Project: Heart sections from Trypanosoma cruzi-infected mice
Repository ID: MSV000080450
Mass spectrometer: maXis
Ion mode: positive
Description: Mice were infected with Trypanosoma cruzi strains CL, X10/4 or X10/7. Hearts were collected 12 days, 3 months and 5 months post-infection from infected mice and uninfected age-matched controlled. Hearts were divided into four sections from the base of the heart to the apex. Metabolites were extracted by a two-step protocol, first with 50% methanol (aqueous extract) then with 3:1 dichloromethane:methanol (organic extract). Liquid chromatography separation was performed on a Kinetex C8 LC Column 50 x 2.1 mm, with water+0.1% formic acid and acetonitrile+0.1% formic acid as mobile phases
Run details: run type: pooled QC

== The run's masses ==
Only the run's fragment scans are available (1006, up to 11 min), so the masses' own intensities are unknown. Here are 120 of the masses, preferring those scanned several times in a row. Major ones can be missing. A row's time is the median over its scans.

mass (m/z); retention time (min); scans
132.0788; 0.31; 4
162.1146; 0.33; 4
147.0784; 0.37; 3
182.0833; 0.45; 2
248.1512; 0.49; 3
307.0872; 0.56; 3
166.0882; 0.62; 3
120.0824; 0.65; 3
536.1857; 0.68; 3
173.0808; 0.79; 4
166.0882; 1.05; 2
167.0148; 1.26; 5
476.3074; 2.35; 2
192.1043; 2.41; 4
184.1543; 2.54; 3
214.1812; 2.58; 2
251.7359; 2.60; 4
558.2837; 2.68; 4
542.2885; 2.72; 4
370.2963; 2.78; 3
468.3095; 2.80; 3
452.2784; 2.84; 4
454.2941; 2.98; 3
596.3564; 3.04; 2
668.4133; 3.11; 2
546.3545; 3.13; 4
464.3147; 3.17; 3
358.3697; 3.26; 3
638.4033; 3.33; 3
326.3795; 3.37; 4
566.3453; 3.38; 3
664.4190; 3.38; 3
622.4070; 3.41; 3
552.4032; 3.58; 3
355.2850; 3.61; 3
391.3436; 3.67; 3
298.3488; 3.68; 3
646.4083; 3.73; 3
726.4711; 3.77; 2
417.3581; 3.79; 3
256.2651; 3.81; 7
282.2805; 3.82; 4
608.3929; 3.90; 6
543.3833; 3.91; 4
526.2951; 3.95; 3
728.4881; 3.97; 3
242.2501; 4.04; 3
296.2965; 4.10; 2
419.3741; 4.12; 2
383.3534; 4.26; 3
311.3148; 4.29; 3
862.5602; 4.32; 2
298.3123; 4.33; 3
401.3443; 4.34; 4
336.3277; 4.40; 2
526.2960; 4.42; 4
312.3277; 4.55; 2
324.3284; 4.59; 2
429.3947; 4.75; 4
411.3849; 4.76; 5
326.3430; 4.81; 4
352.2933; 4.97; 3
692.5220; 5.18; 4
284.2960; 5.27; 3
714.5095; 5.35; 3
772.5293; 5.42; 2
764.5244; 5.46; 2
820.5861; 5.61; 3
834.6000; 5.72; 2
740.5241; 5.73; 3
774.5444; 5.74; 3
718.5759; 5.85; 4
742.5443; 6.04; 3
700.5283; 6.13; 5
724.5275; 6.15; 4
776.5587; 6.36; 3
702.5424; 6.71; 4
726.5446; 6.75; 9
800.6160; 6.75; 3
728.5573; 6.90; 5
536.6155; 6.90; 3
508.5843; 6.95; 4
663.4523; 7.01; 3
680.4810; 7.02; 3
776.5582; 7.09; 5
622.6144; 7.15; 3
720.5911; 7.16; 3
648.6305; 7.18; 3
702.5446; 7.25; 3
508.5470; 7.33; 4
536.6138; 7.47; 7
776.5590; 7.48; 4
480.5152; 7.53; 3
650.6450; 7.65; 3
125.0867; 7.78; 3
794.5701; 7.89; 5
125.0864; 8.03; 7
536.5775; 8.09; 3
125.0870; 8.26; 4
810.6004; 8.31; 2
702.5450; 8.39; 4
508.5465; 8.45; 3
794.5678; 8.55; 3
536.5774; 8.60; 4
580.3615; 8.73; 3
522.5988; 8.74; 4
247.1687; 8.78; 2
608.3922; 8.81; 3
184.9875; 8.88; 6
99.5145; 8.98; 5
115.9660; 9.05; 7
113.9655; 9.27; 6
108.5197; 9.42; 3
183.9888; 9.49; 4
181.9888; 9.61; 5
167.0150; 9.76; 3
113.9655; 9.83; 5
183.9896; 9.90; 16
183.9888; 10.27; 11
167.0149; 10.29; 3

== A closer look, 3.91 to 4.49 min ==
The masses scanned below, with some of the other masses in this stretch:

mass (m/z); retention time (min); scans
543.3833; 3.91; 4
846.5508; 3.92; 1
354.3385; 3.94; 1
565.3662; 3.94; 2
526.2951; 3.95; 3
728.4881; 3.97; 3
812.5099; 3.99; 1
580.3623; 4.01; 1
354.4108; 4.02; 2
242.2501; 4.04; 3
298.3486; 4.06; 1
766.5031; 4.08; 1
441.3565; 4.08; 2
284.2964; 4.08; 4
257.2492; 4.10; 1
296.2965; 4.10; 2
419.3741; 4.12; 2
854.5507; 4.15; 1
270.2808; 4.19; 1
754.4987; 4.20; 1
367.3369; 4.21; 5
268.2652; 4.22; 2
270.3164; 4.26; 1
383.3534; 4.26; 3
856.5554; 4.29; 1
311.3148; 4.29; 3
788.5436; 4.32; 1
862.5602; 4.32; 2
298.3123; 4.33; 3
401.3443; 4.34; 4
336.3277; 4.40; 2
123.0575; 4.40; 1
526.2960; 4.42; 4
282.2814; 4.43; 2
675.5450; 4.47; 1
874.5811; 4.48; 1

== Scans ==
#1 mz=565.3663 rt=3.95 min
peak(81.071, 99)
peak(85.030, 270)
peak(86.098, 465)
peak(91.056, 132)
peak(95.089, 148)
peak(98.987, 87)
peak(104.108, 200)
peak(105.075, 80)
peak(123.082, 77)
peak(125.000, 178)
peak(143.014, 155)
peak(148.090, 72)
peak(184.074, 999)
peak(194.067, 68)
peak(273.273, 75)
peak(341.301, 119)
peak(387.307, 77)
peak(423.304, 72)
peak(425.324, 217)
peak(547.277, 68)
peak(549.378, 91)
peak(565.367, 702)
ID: By mass alone: 123.082 C8H11O+, 104.108 C5H14NO+, 86.098 C5H12N+, 85.030 C4H5O2+, 81.071 C6H9+.

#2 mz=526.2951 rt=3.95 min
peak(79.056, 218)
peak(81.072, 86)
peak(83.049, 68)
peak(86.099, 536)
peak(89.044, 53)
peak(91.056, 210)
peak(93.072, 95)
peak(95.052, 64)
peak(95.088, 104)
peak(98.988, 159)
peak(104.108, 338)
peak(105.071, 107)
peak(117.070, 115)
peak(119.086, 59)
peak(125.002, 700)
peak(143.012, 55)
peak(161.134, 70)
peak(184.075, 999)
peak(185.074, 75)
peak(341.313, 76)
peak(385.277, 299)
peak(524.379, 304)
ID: Ion formula probably C27H45NO7P+. Confidence 0.52.
Assigned peaks: m/z 79.056 C6H7+; m/z 81.072 C6H9+; m/z 83.049 C5H7O+; m/z 91.056 C7H7+; m/z 93.072 C7H9+; m/z 104.108 C5H14NO+; m/z 105.071 C8H9+; m/z 117.070 C9H9+; m/z 119.086 C9H11+; m/z 161.134 C12H17+; m/z 385.277 C25H37O3+ (C2H8NO4P lost)

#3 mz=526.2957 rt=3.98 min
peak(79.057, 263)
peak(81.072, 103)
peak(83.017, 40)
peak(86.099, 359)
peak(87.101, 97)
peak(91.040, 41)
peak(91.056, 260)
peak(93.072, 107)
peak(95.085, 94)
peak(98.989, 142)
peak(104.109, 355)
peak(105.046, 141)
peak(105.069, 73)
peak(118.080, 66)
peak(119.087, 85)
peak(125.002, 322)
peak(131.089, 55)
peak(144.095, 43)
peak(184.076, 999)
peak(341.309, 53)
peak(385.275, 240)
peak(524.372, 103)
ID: Ion formula probably C27H45NO7P+. Confidence 0.52.
Assigned peaks: m/z 81.072 C6H9+; m/z 91.040 C3H7O3+; m/z 93.072 C7H9+; m/z 95.085 C7H11+; m/z 104.109 C5H14NO+; m/z 105.069 C8H9+; m/z 119.087 C9H11+; m/z 184.076 C12H10NO+; m/z 385.275 C25H37O3+ (C2H8NO4P lost)

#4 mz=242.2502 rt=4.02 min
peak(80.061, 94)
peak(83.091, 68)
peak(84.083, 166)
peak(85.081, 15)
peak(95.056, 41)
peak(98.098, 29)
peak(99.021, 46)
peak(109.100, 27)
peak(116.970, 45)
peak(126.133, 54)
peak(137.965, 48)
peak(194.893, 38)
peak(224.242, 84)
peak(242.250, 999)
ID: Ion formula probably C15H32NO+. A better scan would help confirm this.

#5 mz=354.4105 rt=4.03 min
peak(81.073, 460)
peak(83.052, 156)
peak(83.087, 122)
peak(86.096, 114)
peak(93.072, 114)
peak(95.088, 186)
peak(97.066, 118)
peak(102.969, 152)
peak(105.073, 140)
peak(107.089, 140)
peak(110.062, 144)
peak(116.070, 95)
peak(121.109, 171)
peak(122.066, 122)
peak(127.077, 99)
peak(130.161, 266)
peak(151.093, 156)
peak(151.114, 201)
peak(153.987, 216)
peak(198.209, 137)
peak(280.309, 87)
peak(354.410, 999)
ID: By mass alone: 130.161 C8H20N+, 116.070 C5H10NO2+, 110.062 C6H8NO+, 93.072 C7H9+, 86.096 C5H12N+, 83.087 C6H11+.

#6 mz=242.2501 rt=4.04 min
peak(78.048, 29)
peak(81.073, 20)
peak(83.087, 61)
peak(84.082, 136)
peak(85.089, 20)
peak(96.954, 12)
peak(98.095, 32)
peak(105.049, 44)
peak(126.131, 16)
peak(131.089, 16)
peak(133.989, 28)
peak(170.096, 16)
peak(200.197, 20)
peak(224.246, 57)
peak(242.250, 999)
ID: C15H32NO+; most likely C15H31NO as [M+H]+. No structure assigned. A better scan would help confirm this. Confidence 0.75.
Assigned peaks: m/z 83.087 C6H11+ (C9H21NO lost); m/z 84.082 C5H10N+ (C10H22O lost); m/z 98.095 C6H12N+ (C9H20O lost); m/z 242.250 precursor
Structure candidates for C15H31NO [M+H]+, most likely first: octapinol, CCCC(CCC)CC1CCN(CCO)CC1: 0.31; something else: 0.69

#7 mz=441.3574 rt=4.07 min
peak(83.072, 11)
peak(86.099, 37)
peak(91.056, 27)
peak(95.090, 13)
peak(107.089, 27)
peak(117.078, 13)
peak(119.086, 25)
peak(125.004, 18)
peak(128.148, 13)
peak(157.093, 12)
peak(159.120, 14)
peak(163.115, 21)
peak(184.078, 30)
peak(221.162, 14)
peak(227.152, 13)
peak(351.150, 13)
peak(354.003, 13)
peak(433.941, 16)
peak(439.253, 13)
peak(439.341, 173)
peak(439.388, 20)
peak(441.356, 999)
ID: The ion is C24H50NaO5+. Another ion of the same compound would help confirm this.

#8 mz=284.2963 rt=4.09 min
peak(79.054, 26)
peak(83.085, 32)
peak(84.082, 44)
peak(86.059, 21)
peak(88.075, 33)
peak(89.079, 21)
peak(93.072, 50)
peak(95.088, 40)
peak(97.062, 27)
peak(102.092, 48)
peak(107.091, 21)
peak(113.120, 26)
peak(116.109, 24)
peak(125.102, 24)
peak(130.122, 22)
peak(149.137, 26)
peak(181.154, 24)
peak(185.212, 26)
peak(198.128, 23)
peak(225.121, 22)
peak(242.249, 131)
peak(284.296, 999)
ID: Ion formula probably C18H38NO+. Confidence 0.84.
Assigned peaks: m/z 79.054 C6H7+; m/z 83.085 C6H11+; m/z 84.082 C5H10N+; m/z 86.059 C4H8NO+ (C14H30 lost); m/z 88.075 C4H10NO+ (C14H28 lost); m/z 102.092 C5H12NO+ (C13H26 lost); m/z 116.109 C6H14NO+ (C12H24 lost); m/z 130.122 C7H16NO+ (C11H22 lost); m/z 242.249 C15H32NO+ (C3H6 lost); m/z 284.296 precursor
Structure candidates for C18H37NO [M+H]+, most likely first: 13-methyl-N-propan-2-yltetradecanamide, CC(C)CCCCCCCCCCCC(=O)NC(C)C: 0.05; N-butyltetradecanamide, CCCCCCCCCCCCCC(=O)NCCCC: 0.05; something else: 0.90

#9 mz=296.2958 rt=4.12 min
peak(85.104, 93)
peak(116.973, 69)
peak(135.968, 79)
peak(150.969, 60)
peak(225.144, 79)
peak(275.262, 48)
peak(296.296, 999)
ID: Ion formula probably C19H38NO+. A better scan would help confirm this.

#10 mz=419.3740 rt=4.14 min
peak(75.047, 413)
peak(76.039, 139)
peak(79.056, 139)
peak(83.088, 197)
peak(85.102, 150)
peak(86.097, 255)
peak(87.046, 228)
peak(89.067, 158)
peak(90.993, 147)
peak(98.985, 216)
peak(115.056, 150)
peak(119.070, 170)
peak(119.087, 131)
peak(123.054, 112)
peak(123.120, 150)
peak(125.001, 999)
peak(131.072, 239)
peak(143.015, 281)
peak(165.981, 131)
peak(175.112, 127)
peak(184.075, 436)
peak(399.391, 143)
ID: By mass alone: 86.097 C5H12N+, 85.102 C6H13+, 79.056 C6H7+, 76.039 C2H6NO2+.

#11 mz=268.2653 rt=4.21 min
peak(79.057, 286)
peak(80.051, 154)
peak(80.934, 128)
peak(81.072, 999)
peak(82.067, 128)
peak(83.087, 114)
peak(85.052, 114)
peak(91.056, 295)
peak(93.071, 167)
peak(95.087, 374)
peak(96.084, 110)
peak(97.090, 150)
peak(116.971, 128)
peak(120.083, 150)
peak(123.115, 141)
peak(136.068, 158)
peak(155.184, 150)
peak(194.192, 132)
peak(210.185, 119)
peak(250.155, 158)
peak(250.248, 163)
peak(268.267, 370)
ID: By mass alone: 95.087 C7H11+, 83.087 C6H11+, 82.067 C5H8N+.

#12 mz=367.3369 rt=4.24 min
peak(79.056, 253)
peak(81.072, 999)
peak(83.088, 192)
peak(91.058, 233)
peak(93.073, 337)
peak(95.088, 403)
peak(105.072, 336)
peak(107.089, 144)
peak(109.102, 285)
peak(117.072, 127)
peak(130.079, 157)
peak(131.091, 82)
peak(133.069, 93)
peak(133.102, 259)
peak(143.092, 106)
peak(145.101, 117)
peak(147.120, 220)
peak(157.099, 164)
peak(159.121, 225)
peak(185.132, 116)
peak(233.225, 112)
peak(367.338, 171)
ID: Ion formula probably C27H43+. Some main peaks are unassigned, so the spectrum may be mixed.

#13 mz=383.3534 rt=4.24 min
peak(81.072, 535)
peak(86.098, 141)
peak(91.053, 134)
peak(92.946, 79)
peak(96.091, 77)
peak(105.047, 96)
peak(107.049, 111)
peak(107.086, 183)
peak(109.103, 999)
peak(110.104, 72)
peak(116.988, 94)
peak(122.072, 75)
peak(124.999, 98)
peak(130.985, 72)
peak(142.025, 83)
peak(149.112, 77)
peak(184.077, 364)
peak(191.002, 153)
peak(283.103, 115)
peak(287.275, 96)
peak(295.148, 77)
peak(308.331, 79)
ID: By mass alone: 109.103 C8H13+, 86.098 C5H12N+.

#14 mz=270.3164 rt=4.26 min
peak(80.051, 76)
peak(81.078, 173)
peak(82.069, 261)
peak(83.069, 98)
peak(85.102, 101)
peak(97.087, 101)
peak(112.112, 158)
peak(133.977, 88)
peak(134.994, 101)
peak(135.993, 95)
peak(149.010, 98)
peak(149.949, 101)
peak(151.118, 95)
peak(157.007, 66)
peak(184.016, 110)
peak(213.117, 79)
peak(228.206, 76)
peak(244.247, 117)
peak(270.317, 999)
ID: Ion formula probably C18H40N+. A better scan would help confirm this.

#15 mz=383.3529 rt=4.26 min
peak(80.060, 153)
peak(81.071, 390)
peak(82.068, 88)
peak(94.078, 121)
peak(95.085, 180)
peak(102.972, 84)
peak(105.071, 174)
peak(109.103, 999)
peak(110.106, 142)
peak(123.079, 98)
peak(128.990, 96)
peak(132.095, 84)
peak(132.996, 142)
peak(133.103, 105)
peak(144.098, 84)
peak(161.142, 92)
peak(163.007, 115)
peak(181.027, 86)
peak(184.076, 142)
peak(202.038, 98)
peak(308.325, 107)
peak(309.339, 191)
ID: Ion formula probably C24H47O3+. A better scan would help confirm this. Confidence 0.81.
Assigned peaks: m/z 81.071 C6H9+; m/z 95.085 C7H11+; m/z 105.071 C8H9+; m/z 109.103 C8H13+; m/z 133.103 C10H13+

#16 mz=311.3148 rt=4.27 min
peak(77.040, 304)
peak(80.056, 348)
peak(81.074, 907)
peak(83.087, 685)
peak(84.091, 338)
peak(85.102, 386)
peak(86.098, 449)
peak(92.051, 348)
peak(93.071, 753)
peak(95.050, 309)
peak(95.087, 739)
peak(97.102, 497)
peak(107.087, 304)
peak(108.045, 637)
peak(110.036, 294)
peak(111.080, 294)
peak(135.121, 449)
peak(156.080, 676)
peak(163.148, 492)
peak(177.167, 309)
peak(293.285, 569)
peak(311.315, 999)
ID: By mass alone: 107.087 C8H11+, 97.102 C7H13+, 95.087 C7H11+, 93.071 C7H9+, 86.098 C5H12N+, 85.102 C6H13+, 83.087 C6H11+.

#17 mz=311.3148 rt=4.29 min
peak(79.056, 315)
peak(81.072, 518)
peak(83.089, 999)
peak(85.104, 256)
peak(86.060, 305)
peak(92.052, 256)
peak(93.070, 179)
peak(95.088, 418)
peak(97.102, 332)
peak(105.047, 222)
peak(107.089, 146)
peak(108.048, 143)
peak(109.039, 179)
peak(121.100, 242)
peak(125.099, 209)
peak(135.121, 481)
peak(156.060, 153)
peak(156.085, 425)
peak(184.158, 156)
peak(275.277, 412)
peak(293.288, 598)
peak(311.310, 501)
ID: By mass alone: 97.102 C7H13+, 95.088 C7H11+, 86.060 C4H8NO+, 81.072 C6H9+, 79.056 C6H7+.

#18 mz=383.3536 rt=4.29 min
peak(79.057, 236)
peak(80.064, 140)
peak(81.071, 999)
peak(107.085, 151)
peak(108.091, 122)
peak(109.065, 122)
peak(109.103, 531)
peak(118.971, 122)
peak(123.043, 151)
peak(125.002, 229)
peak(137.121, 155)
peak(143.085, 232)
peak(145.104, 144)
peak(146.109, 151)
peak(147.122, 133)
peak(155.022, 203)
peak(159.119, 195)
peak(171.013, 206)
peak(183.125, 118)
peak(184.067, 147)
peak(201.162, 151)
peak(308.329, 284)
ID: Ion formula probably C24H47O3+. A better scan would help confirm this.

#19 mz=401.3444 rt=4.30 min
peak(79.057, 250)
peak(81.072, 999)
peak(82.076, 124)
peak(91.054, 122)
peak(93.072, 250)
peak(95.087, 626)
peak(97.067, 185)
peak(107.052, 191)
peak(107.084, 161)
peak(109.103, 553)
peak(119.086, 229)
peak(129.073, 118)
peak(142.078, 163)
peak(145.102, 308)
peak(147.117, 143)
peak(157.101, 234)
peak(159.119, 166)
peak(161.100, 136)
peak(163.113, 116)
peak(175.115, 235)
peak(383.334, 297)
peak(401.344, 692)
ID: Precursor loses H2O to 383.334. By mass alone: 109.103 C8H13+, 95.087 C7H11+, 81.072 C6H9+.

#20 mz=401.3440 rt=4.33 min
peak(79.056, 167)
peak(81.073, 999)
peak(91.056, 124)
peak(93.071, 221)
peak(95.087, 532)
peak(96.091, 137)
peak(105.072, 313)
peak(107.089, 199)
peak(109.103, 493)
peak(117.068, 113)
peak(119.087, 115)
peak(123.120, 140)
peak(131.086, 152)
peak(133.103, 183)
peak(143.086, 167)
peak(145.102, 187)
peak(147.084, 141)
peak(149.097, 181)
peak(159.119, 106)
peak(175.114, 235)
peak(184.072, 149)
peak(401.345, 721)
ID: The ion is C27H45O2+. Confidence 0.96.
Assigned peaks: m/z 79.056 C6H7+; m/z 91.056 C7H7+; m/z 93.071 C7H9+; m/z 95.087 C7H11+; m/z 105.072 C8H9+; m/z 109.103 C8H13+; m/z 117.068 C9H9+; m/z 119.087 C9H11+; m/z 131.086 C10H11+; m/z 133.103 C10H13+; m/z 143.086 C11H11+; m/z 145.102 C11H13+; m/z 149.097 C10H13O+; m/z 159.119 C12H15+; m/z 401.345 precursor
Structure candidates for C27H44O2 [M+H]+, most likely first: alfacalcidol, C=C1C(=CC=C2CCCC3(C)C2CCC3C(C)CCCC(C)C)CC(O)CC1O: 0.34; 7-Oxocholesterol, CC(C)CCCC(C)C1CCC2C3C(=O)C=C4CC(O)CCC4(C)C3CCC12C: 0.08; 25-epoxycholesterol, CC(CCC1OC1(C)C)C1CCC2C3CC=C4CC(O)CCC4(C)C3CCC12C: 0.06; something else: 0.52

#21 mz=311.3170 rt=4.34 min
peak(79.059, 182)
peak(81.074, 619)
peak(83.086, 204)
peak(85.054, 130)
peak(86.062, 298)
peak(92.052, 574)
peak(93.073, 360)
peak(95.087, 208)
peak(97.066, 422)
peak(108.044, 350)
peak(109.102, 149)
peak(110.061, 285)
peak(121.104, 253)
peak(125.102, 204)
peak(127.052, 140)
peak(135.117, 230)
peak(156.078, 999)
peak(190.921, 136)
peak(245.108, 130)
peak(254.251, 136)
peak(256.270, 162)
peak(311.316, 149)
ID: By mass alone: 109.102 C8H13+, 95.087 C7H11+, 83.086 C6H11+.

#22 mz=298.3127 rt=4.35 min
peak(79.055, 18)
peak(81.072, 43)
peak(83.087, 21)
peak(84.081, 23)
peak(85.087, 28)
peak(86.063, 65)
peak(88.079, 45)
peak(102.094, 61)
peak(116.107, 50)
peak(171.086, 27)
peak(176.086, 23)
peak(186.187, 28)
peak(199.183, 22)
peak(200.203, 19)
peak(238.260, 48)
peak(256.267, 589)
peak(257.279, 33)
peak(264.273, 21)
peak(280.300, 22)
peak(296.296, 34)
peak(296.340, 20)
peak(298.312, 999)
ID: C19H40NO+; most likely C19H39NO as [M+H]+. No structure assigned. Confidence 0.88.
Assigned peaks: m/z 116.107 C6H14NO+ (C13H26 lost); m/z 186.187 C11H24NO+ (C8H16 lost); m/z 256.267 C16H34NO+ (C3H6 lost); m/z 298.312 precursor
Structure candidates for C19H39NO [M+H]+, most likely first: Hexadecanoic acid propylamide, CCCCCCCCCCCCCCCC(=O)NCCC: 0.39; Palmitoylisopropylamide, CCCCCCCCCCCCCCCC(=O)NC(C)C: 0.07; something else: 0.54

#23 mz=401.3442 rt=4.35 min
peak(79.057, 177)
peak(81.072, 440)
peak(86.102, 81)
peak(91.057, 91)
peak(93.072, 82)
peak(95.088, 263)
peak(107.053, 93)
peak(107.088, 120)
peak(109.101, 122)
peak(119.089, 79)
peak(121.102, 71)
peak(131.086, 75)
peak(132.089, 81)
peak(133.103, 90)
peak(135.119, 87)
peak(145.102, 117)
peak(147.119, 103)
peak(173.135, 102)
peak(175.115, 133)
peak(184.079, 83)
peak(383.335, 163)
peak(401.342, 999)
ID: The ion is C27H45O2+.

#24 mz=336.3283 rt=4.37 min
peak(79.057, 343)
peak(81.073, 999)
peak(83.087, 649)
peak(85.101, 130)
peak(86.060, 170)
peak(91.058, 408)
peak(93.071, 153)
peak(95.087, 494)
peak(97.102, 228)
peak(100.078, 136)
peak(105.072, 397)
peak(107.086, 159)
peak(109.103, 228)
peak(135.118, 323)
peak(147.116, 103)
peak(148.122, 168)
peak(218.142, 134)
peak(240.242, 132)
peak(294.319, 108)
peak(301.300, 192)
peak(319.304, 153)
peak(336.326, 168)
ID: The ion is C22H42NO+. A better scan would help confirm this.

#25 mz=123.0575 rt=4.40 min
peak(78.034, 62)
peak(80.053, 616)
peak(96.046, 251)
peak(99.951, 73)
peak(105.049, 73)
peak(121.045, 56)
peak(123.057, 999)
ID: Precursor loses HCN to 96.046. By mass alone: 96.046 C5H6NO+.

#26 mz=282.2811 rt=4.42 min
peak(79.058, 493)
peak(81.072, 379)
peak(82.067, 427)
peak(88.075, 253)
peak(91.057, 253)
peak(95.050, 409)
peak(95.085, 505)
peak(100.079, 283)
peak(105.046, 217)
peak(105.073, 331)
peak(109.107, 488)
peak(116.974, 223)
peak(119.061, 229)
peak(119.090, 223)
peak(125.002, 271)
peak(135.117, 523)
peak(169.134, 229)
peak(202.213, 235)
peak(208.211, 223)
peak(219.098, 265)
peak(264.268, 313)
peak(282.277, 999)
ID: Ion formula probably C18H36NO+. Possibly formed in the source. Some main peaks are unassigned, so the spectrum may be mixed.

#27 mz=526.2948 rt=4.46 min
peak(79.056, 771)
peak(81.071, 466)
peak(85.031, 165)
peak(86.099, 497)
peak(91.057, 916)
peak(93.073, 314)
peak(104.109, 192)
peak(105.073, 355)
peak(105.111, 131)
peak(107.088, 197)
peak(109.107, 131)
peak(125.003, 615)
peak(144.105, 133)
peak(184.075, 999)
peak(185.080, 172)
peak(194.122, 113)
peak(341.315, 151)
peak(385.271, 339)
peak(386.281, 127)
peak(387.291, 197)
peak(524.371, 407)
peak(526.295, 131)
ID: The ion is C27H45NO7P+. A better scan would help confirm this.

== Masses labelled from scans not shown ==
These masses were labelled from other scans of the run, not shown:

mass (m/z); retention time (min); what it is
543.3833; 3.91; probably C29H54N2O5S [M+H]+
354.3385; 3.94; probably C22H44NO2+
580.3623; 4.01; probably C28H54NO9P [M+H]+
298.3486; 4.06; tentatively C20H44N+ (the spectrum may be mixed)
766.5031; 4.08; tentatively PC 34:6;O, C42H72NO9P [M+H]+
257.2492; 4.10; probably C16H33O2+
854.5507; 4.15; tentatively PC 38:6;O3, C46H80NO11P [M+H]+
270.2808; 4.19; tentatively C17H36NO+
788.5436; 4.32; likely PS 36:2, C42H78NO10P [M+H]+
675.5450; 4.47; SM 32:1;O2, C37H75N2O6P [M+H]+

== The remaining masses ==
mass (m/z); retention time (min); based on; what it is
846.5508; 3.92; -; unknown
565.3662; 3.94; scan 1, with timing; probably [M+Na]+ of the molecule that gives 543.3833 (C29H54N2O5S)
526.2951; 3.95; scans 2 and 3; tentatively C27H45NO7P+
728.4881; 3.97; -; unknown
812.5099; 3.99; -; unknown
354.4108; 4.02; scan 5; unknown
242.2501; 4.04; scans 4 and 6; probably C15H31NO [M+H]+
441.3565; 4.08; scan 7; probably C24H50NaO5+
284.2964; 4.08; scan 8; tentatively C18H38NO+
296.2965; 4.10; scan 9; tentatively C19H38NO+
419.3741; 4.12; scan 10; unknown
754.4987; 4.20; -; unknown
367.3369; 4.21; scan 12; tentatively C27H43+ (the spectrum may be mixed)
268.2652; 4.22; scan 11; unknown
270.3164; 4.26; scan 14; tentatively C18H40N+
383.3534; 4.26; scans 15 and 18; tentatively C24H47O3+
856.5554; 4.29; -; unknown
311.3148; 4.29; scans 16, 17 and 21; unknown
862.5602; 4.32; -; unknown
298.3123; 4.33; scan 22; probably C19H39NO [M+H]+
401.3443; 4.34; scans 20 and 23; C27H45O2+
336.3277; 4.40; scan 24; probably C22H42NO+
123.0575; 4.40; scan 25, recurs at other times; unknown (perhaps background, or a peak's tail)
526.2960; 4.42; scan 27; probably C27H45NO7P+
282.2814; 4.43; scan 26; tentatively C18H36NO+ (the spectrum may be mixed)
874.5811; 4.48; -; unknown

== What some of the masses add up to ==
- At 3.91 min, 2 masses probably come from one molecule, C29H54N2O5S: 543.3833 [M+H]+ and 565.3662 [M+Na]+.